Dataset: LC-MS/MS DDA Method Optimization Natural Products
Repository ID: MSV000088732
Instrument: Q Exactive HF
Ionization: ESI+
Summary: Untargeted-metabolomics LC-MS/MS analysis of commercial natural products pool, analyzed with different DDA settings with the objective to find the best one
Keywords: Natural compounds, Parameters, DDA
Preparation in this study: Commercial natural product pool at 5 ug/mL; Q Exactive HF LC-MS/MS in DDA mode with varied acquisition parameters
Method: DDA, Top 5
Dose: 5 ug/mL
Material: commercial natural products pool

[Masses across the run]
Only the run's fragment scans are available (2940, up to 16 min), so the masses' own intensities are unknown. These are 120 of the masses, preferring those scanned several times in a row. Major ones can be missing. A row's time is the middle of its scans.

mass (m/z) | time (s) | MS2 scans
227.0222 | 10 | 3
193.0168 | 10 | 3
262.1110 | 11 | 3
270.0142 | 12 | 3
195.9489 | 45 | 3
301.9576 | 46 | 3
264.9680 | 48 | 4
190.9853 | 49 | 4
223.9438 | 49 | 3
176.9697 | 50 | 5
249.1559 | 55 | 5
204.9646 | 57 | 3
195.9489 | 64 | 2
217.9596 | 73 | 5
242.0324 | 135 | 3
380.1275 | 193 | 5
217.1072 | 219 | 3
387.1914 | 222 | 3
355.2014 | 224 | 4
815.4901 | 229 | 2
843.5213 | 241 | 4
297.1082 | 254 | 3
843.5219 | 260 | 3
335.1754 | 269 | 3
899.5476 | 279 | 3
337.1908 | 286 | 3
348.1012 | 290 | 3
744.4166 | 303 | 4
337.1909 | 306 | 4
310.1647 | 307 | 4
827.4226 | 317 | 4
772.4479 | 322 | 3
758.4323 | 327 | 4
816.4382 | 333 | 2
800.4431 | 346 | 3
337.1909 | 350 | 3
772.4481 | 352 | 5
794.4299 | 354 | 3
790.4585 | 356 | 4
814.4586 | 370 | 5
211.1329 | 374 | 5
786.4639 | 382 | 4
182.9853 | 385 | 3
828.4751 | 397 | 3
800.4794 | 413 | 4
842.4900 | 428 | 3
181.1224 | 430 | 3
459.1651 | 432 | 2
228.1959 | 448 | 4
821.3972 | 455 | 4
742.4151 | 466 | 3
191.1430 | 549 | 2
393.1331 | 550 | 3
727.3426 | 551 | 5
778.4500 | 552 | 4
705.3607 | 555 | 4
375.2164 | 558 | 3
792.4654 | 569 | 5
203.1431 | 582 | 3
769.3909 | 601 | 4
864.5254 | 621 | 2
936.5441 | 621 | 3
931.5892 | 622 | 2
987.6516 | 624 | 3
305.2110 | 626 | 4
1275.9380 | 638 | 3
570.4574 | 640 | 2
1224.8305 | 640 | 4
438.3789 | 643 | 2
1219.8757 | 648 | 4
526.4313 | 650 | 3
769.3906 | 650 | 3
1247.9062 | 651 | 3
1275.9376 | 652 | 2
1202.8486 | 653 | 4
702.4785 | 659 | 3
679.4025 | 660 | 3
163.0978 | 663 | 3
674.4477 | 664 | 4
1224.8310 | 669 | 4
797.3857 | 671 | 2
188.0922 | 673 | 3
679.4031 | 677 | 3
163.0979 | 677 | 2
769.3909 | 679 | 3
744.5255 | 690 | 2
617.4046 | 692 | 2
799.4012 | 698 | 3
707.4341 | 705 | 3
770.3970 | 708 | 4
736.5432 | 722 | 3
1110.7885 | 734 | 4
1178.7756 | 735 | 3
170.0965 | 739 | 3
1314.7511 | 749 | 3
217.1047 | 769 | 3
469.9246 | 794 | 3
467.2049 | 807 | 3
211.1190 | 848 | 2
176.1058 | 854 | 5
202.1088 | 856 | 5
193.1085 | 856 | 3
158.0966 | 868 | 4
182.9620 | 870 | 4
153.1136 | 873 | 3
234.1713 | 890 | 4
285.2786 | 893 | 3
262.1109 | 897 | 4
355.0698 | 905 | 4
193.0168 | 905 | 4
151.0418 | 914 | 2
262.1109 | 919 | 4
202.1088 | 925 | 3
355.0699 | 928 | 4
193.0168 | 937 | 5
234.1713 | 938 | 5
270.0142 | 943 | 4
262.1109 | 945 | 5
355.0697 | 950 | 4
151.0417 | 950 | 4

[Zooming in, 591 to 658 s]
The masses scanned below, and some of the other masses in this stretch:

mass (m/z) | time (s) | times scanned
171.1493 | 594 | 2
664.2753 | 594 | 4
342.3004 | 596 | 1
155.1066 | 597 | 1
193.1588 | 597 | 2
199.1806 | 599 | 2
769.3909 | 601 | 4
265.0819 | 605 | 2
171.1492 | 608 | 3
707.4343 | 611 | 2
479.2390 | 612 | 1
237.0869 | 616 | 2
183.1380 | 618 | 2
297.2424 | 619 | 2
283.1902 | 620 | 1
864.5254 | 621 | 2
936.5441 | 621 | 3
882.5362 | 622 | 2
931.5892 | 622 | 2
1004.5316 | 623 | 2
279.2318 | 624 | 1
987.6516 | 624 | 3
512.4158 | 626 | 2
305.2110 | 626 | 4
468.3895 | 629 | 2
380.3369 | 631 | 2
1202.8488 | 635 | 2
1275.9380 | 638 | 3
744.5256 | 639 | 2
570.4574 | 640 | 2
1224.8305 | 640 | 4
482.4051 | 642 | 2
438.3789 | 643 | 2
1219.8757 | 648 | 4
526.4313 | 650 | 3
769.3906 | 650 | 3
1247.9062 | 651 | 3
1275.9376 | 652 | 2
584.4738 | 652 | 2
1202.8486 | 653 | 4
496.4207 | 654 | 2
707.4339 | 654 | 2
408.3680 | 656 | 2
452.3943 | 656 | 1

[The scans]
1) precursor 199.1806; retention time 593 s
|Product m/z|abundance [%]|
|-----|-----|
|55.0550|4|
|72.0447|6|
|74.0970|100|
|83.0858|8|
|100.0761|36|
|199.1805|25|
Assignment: C11H23N2O+; most likely C11H22N2O as [M+H]+. No structure assigned. (p = 0.96). Likely class: Organic carbonic acids and derivatives.
Peak assignments:
55.0550 C4H7+ (loss of C7H16N2O)
72.0447 C3H6NO+ (loss of C8H17N)
74.0970 C4H12N+ (loss of C7H11NO)
83.0858 C6H11+ (loss of C5H12N2O)
100.0761 C5H10NO+ (loss of C6H13N)
199.1805 C11H23N2O+ precursor
Possible structures for C11H22N2O [M+H]+ (probability):
3-cyclohexyl-1,1-diethylurea, CCN(CC)C(=O)NC1CCCCC1: 20%
other: 80%

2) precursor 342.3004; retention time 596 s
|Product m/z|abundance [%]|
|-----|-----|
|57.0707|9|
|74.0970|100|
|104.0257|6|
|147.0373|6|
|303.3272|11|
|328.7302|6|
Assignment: Composition C20H40NO3+; not identified further. (p = 0.99). Likely class: Fatty Acyls.
Peak assignments:
57.0707 C4H9+
74.0970 C4H12N+

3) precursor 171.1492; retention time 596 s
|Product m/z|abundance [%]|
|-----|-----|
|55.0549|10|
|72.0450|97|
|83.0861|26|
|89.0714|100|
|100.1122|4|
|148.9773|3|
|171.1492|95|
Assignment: C9H19N2O+; most likely C9H18N2O as [M+H]+. No structure assigned. (p = 0.91).
Peak assignments:
55.0549 C4H7+ (loss of C5H12N2O)
72.0450 C3H6NO+ (loss of C6H13N)
83.0861 C6H11+ (loss of C3H8N2O)
89.0714 C3H9N2O+ (loss of C6H10)
100.1122 C6H14N+ (loss of C3H5NO)
171.1492 C9H19N2O+ precursor
Possible structures for C9H18N2O [M+H]+ (probability):
3-Cyclohexyl-1,1-dimethylurea, CN(C)C(=O)NC1CCCCC1: 15%
other: 85%

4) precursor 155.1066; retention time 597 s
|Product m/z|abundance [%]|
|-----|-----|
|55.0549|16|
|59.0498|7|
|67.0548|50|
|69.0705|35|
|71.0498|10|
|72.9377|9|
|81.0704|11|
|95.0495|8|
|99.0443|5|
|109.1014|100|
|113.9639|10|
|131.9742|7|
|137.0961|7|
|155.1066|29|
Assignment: Composition C9H15O2+; not identified further. (p = 1.00).
Peak assignments:
55.0549 C4H7+ (loss of C5H8O2)
59.0498 C3H7O+ (loss of C6H8O)
67.0548 C5H7+ (loss of C4H8O2)
69.0705 C5H9+ (loss of C4H6O2)
71.0498 C4H7O+ (loss of C5H8O)
81.0704 C6H9+ (loss of C3H6O2)
95.0495 C6H7O+ (loss of C3H8O)
99.0443 C5H7O2+ (loss of C4H8)
109.1014 C8H13+ (loss of CH2O2)
137.0961 C9H13O+ (loss of H2O)
155.1066 C9H15O2+ precursor

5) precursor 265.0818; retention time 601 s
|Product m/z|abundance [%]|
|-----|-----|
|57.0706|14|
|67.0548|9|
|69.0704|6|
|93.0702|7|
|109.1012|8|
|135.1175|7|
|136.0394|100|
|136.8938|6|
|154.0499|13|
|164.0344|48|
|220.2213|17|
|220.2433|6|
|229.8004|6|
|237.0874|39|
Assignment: Composition C12H13N2O5+; not identified further. Possibly formed in the source. (p = 0.95).
Peak assignments:
57.0706 C4H9+
67.0548 C5H7+ (loss of C7H6N2O5)
69.0704 C5H9+ (loss of C7H4N2O5)
93.0702 C7H9+ (loss of C5H4N2O5)
136.0394 C7H6NO2+ (loss of C5H7NO3)
154.0499 C7H8NO3+ (loss of C5H5NO2)
164.0344 C8H6NO3+ (loss of C4H7NO2)
237.0874 C11H13N2O4+ (loss of CO)

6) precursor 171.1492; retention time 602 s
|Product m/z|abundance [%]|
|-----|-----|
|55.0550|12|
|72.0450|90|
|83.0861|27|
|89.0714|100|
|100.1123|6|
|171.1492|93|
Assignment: C9H19N2O+; most likely C9H18N2O as [M+H]+. No structure assigned. (p = 0.90).
Peak assignments:
55.0550 C4H7+ (loss of C5H12N2O)
72.0450 C3H6NO+ (loss of C6H13N)
83.0861 C6H11+ (loss of C3H8N2O)
89.0714 C3H9N2O+ (loss of C6H10)
100.1123 C6H14N+ (loss of C3H5NO)
171.1492 C9H19N2O+ precursor
Possible structures for C9H18N2O [M+H]+ (probability):
3-Cyclohexyl-1,1-dimethylurea, CN(C)C(=O)NC1CCCCC1: 15%
other: 85%

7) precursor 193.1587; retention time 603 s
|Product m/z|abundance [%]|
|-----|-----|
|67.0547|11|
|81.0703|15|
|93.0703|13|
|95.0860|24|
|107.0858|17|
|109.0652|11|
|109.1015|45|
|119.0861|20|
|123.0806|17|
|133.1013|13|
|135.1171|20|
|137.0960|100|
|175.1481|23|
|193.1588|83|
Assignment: C13H21O+; most likely C13H20O as [M+H]+. No structure assigned. (p = 0.79).
Peak assignments:
67.0547 C5H7+ (loss of C8H14O)
81.0703 C6H9+ (loss of C7H12O)
93.0703 C7H9+ (loss of C6H12O)
95.0860 C7H11+ (loss of C6H10O)
107.0858 C8H11+ (loss of C5H10O)
109.0652 C7H9O+ (loss of C6H12)
109.1015 C8H13+ (loss of C5H8O)
119.0861 C9H11+ (loss of C4H10O)
123.0806 C8H11O+ (loss of C5H10)
133.1013 C10H13+ (loss of C3H8O)
135.1171 C10H15+ (loss of C3H6O)
137.0960 C9H13O+ (loss of C4H8)
175.1481 C13H19+ (loss of H2O)
193.1588 C13H21O+ precursor
Possible structures for C13H20O [M+H]+ (probability):
beta-ionone, CC(=O)C=CC1=C(C)CCCC1(C)C: 29%
2-methyl-3-(2,6,6-trimethylcyclohex-2-en-1-yl)prop-2-enal, CC(C=O)=CC1C(C)=CCCC1(C)C: 4%
3a,6-dimethyl-6a-propan-2-yl-3,4-dihydro-1H-pentalen-2-one, CC1=CCC2(C)CC(=O)CC12C(C)C: 4%
CC(C)=C1CCC2(C)CC(=O)CC12C: 3%
other: 60%

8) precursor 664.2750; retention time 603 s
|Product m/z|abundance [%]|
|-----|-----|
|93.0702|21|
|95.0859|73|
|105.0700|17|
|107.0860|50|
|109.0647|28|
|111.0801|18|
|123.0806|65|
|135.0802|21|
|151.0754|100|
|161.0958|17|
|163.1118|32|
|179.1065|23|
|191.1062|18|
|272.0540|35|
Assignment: Composition C36H42NO11+; not identified further. (p = 0.93).
Peak assignments:
93.0702 C7H9+
95.0859 C7H11+
105.0700 C8H9+
107.0860 C8H11+
109.0647 C7H9O+
111.0801 C7H11O+
123.0806 C8H11O+
135.0802 C9H11O+
151.0754 C9H11O2+
161.0958 C11H13O+
163.1118 C11H15O+
179.1065 C11H15O2+
191.1062 C12H15O2+

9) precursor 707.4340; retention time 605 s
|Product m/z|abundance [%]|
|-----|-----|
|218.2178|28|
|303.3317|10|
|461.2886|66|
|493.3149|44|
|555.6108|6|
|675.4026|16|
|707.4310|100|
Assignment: C37H64NaO11+; most likely C37H64O11 as [M+Na]+. No structure assigned. (p = 0.97). Likely class: Fatty Acyls.
Peak assignments:
461.2886 C25H42NaO6+
493.3149 C26H46NaO7+
707.4310 C37H64NaO11+ precursor
Possible structures for C37H64O11 [M+Na]+ (probability):
CCC1(C2OC(C3OC(CO)(OC)C(C)CC3C)CC2C)CCC(C2(C)CCC3(CC(O)C(C)C(C(C)C(OC)C(C)C(=O)O)O3)O2)O1: 12%
CCC1(C2OC(C3OC(O)(CO)C(C)CC3C)CC2C)CCC(C2(C)CCC3(CC(O)C(C)C(C(C)C(OC)C(C)C(=O)OC)O3)O2)O1: 9%
Kijimicin, CCC(O)C1(C)CC(C)C(O)(C2CC(C)C(C3(C)CCC(C4CCC5(O4)OC(C(C)C(OC)C(C)C(=O)O)C(C)C(OC)C5C)O3)O2)O1: 4%
other: 75%

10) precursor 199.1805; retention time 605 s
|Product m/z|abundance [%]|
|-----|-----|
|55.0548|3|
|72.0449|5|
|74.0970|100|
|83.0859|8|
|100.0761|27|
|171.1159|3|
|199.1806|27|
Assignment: C11H23N2O+; most likely C11H22N2O as [M+H]+. No structure assigned. (p = 0.96). Likely class: Organic carbonic acids and derivatives.
Peak assignments:
72.0449 C3H6NO+ (loss of C8H17N)
74.0970 C4H12N+ (loss of C7H11NO)
83.0859 C6H11+ (loss of C5H12N2O)
100.0761 C5H10NO+ (loss of C6H13N)
199.1806 C11H23N2O+ precursor
Possible structures for C11H22N2O [M+H]+ (probability):
3-cyclohexyl-1,1-diethylurea, CCN(CC)C(=O)NC1CCCCC1: 20%
other: 80%

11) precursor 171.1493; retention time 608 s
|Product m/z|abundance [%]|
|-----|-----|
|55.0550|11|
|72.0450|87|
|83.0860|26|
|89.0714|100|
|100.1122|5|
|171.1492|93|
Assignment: C9H19N2O+; most likely C9H18N2O as [M+H]+. No structure assigned. (p = 0.90).
Peak assignments:
55.0550 C4H7+ (loss of C5H12N2O)
72.0450 C3H6NO+ (loss of C6H13N)
83.0860 C6H11+ (loss of C3H8N2O)
89.0714 C3H9N2O+ (loss of C6H10)
100.1122 C6H14N+ (loss of C3H5NO)
171.1492 C9H19N2O+ precursor
Possible structures for C9H18N2O [M+H]+ (probability):
3-Cyclohexyl-1,1-dimethylurea, CN(C)C(=O)NC1CCCCC1: 15%
other: 85%

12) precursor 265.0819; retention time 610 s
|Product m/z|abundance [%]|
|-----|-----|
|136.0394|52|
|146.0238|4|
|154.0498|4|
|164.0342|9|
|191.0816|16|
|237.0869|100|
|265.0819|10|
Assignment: Composition C12H13N2O5+; not identified further. (p = 0.99).
Peak assignments:
136.0394 C7H6NO2+ (loss of C5H7NO3)
154.0498 C7H8NO3+ (loss of C5H5NO2)
164.0342 C8H6NO3+ (loss of C4H7NO2)
191.0816 C10H11N2O2+ (loss of C2H2O3)
237.0869 C11H13N2O4+ (loss of CO)
265.0819 C12H13N2O5+ precursor

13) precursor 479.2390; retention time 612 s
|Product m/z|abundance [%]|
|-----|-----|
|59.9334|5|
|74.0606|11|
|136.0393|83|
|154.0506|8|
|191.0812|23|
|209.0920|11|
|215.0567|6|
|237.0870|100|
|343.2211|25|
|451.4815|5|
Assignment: C24H35N2O8+; most likely C24H34N2O8 as [M+H]+. No structure assigned. (p = 0.98). Likely class: Carboxylic acids and derivatives.
Peak assignments:
74.0606 C3H8NO+
136.0393 C7H6NO2+
154.0506 C7H8NO3+
191.0812 C10H11N2O2+
209.0920 C10H13N2O3+
237.0870 C11H13N2O4+

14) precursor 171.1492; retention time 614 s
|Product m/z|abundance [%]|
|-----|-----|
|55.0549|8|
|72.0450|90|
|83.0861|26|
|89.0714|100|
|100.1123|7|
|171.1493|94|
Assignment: C9H19N2O+; most likely C9H18N2O as [M+H]+. No structure assigned. (p = 0.90).
Peak assignments:
55.0549 C4H7+ (loss of C5H12N2O)
72.0450 C3H6NO+ (loss of C6H13N)
83.0861 C6H11+ (loss of C3H8N2O)
89.0714 C3H9N2O+ (loss of C6H10)
100.1123 C6H14N+ (loss of C3H5NO)
171.1493 C9H19N2O+ precursor
Possible structures for C9H18N2O [M+H]+ (probability):
3-Cyclohexyl-1,1-dimethylurea, CN(C)C(=O)NC1CCCCC1: 15%
other: 85%

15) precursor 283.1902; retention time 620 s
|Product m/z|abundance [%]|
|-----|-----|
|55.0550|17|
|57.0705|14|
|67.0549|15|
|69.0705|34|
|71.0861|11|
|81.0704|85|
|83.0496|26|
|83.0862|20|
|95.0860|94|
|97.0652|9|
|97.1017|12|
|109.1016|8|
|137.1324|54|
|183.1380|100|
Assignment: C16H27O4+; most likely C16H26O4 as [M+H]+. No structure assigned. (p = 0.91).
Peak assignments:
55.0550 C4H7+
57.0705 C4H9+
67.0549 C5H7+
69.0705 C5H9+
71.0861 C5H11+
81.0704 C6H9+
83.0496 C5H7O+
83.0862 C6H11+
95.0860 C7H11+ (loss of C9H16O4)
97.0652 C6H9O+ (loss of C10H18O3)
97.1017 C7H13+ (loss of C9H14O4)
109.1016 C8H13+ (loss of C8H14O4)
137.1324 C10H17+ (loss of C6H10O4)
183.1380 C11H19O2+ (loss of C5H8O2)

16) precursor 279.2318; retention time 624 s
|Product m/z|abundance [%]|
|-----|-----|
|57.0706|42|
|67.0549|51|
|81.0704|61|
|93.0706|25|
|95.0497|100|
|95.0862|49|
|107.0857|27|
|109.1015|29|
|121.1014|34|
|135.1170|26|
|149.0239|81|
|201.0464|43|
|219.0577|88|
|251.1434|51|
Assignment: Composition C18H31O2+; not identified further. (p = 1.00).
Peak assignments:
57.0706 C4H9+
67.0549 C5H7+
81.0704 C6H9+ (loss of C12H22O2)
93.0706 C7H9+ (loss of C11H22O2)
95.0497 C6H7O+ (loss of C12H24O)
95.0862 C7H11+ (loss of C11H20O2)
107.0857 C8H11+ (loss of C10H20O2)
109.1015 C8H13+ (loss of C10H18O2)
121.1014 C9H13+ (loss of C9H18O2)
135.1170 C10H15+ (loss of C8H16O2)

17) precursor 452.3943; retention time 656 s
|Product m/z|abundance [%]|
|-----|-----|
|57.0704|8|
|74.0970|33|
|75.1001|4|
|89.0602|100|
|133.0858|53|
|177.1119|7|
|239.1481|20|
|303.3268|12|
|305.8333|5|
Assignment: Composition C24H54NO6+; not identified further. (p = 1.00). Likely class: Organooxygen compounds.
Peak assignments:
57.0704 C4H9+

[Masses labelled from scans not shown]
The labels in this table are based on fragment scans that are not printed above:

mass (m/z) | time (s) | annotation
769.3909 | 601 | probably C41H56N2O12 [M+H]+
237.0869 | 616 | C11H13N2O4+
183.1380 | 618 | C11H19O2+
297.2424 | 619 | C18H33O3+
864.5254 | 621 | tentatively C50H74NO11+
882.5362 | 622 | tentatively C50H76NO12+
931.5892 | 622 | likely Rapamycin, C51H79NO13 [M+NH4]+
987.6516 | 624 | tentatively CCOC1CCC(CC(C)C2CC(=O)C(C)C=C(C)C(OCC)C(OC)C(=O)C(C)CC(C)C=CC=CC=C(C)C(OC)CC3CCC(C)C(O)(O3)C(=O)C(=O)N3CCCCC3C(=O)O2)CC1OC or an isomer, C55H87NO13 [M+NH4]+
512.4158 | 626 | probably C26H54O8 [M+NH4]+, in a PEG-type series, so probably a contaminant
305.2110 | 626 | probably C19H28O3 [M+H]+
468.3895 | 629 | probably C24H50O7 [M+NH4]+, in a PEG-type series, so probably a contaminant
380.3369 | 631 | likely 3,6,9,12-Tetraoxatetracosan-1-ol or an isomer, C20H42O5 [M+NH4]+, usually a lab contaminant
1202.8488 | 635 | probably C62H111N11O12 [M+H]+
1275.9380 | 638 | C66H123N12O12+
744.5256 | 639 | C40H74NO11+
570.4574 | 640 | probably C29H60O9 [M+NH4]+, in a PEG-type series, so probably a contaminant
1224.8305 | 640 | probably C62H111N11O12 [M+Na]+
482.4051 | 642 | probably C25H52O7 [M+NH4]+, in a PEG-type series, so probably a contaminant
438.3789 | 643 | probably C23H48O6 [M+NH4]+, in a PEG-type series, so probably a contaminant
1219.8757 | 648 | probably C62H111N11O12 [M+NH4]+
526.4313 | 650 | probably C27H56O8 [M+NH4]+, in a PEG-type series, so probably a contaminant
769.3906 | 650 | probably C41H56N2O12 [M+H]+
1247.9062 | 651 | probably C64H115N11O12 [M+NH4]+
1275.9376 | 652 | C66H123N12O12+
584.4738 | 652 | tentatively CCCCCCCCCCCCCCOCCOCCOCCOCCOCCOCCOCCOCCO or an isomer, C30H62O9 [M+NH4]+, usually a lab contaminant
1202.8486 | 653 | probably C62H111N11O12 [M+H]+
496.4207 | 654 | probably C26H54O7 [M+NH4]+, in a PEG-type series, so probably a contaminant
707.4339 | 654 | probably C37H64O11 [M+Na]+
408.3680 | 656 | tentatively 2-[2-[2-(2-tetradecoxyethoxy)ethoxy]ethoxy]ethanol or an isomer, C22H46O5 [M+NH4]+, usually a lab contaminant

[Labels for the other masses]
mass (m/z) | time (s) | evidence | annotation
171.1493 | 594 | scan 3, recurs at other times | probably C9H18N2O [M+H]+ (perhaps background, or a peak's tail)
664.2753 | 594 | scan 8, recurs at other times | C36H42NO11+ (perhaps background, or a peak's tail)
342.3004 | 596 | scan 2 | C20H40NO3+
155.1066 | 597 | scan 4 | C9H15O2+
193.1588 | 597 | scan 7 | probably C13H20O [M+H]+
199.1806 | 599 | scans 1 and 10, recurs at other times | probably C11H22N2O [M+H]+ (perhaps background, or a peak's tail)
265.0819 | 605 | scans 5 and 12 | probably C12H13N2O5+
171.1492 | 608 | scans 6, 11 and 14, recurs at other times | probably C9H18N2O [M+H]+ (perhaps background, or a peak's tail)
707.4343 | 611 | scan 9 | probably C37H64O11 [M+Na]+
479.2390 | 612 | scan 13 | probably C24H34N2O8 [M+H]+
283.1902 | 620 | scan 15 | probably C16H26O4 [M+H]+
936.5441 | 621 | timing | probably [M+Na]+ of the molecule that gives 931.5892 (likely Rapamycin)
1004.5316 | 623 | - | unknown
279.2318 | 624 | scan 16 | C18H31O2+
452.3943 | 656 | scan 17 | C24H54NO6+, in a PEG-type series, so probably a contaminant

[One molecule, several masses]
- At 622 s, 2 masses probably come from one molecule, likely Rapamycin (C51H79NO13): 931.5892 [M+NH4]+ and 936.5441 [M+Na]+.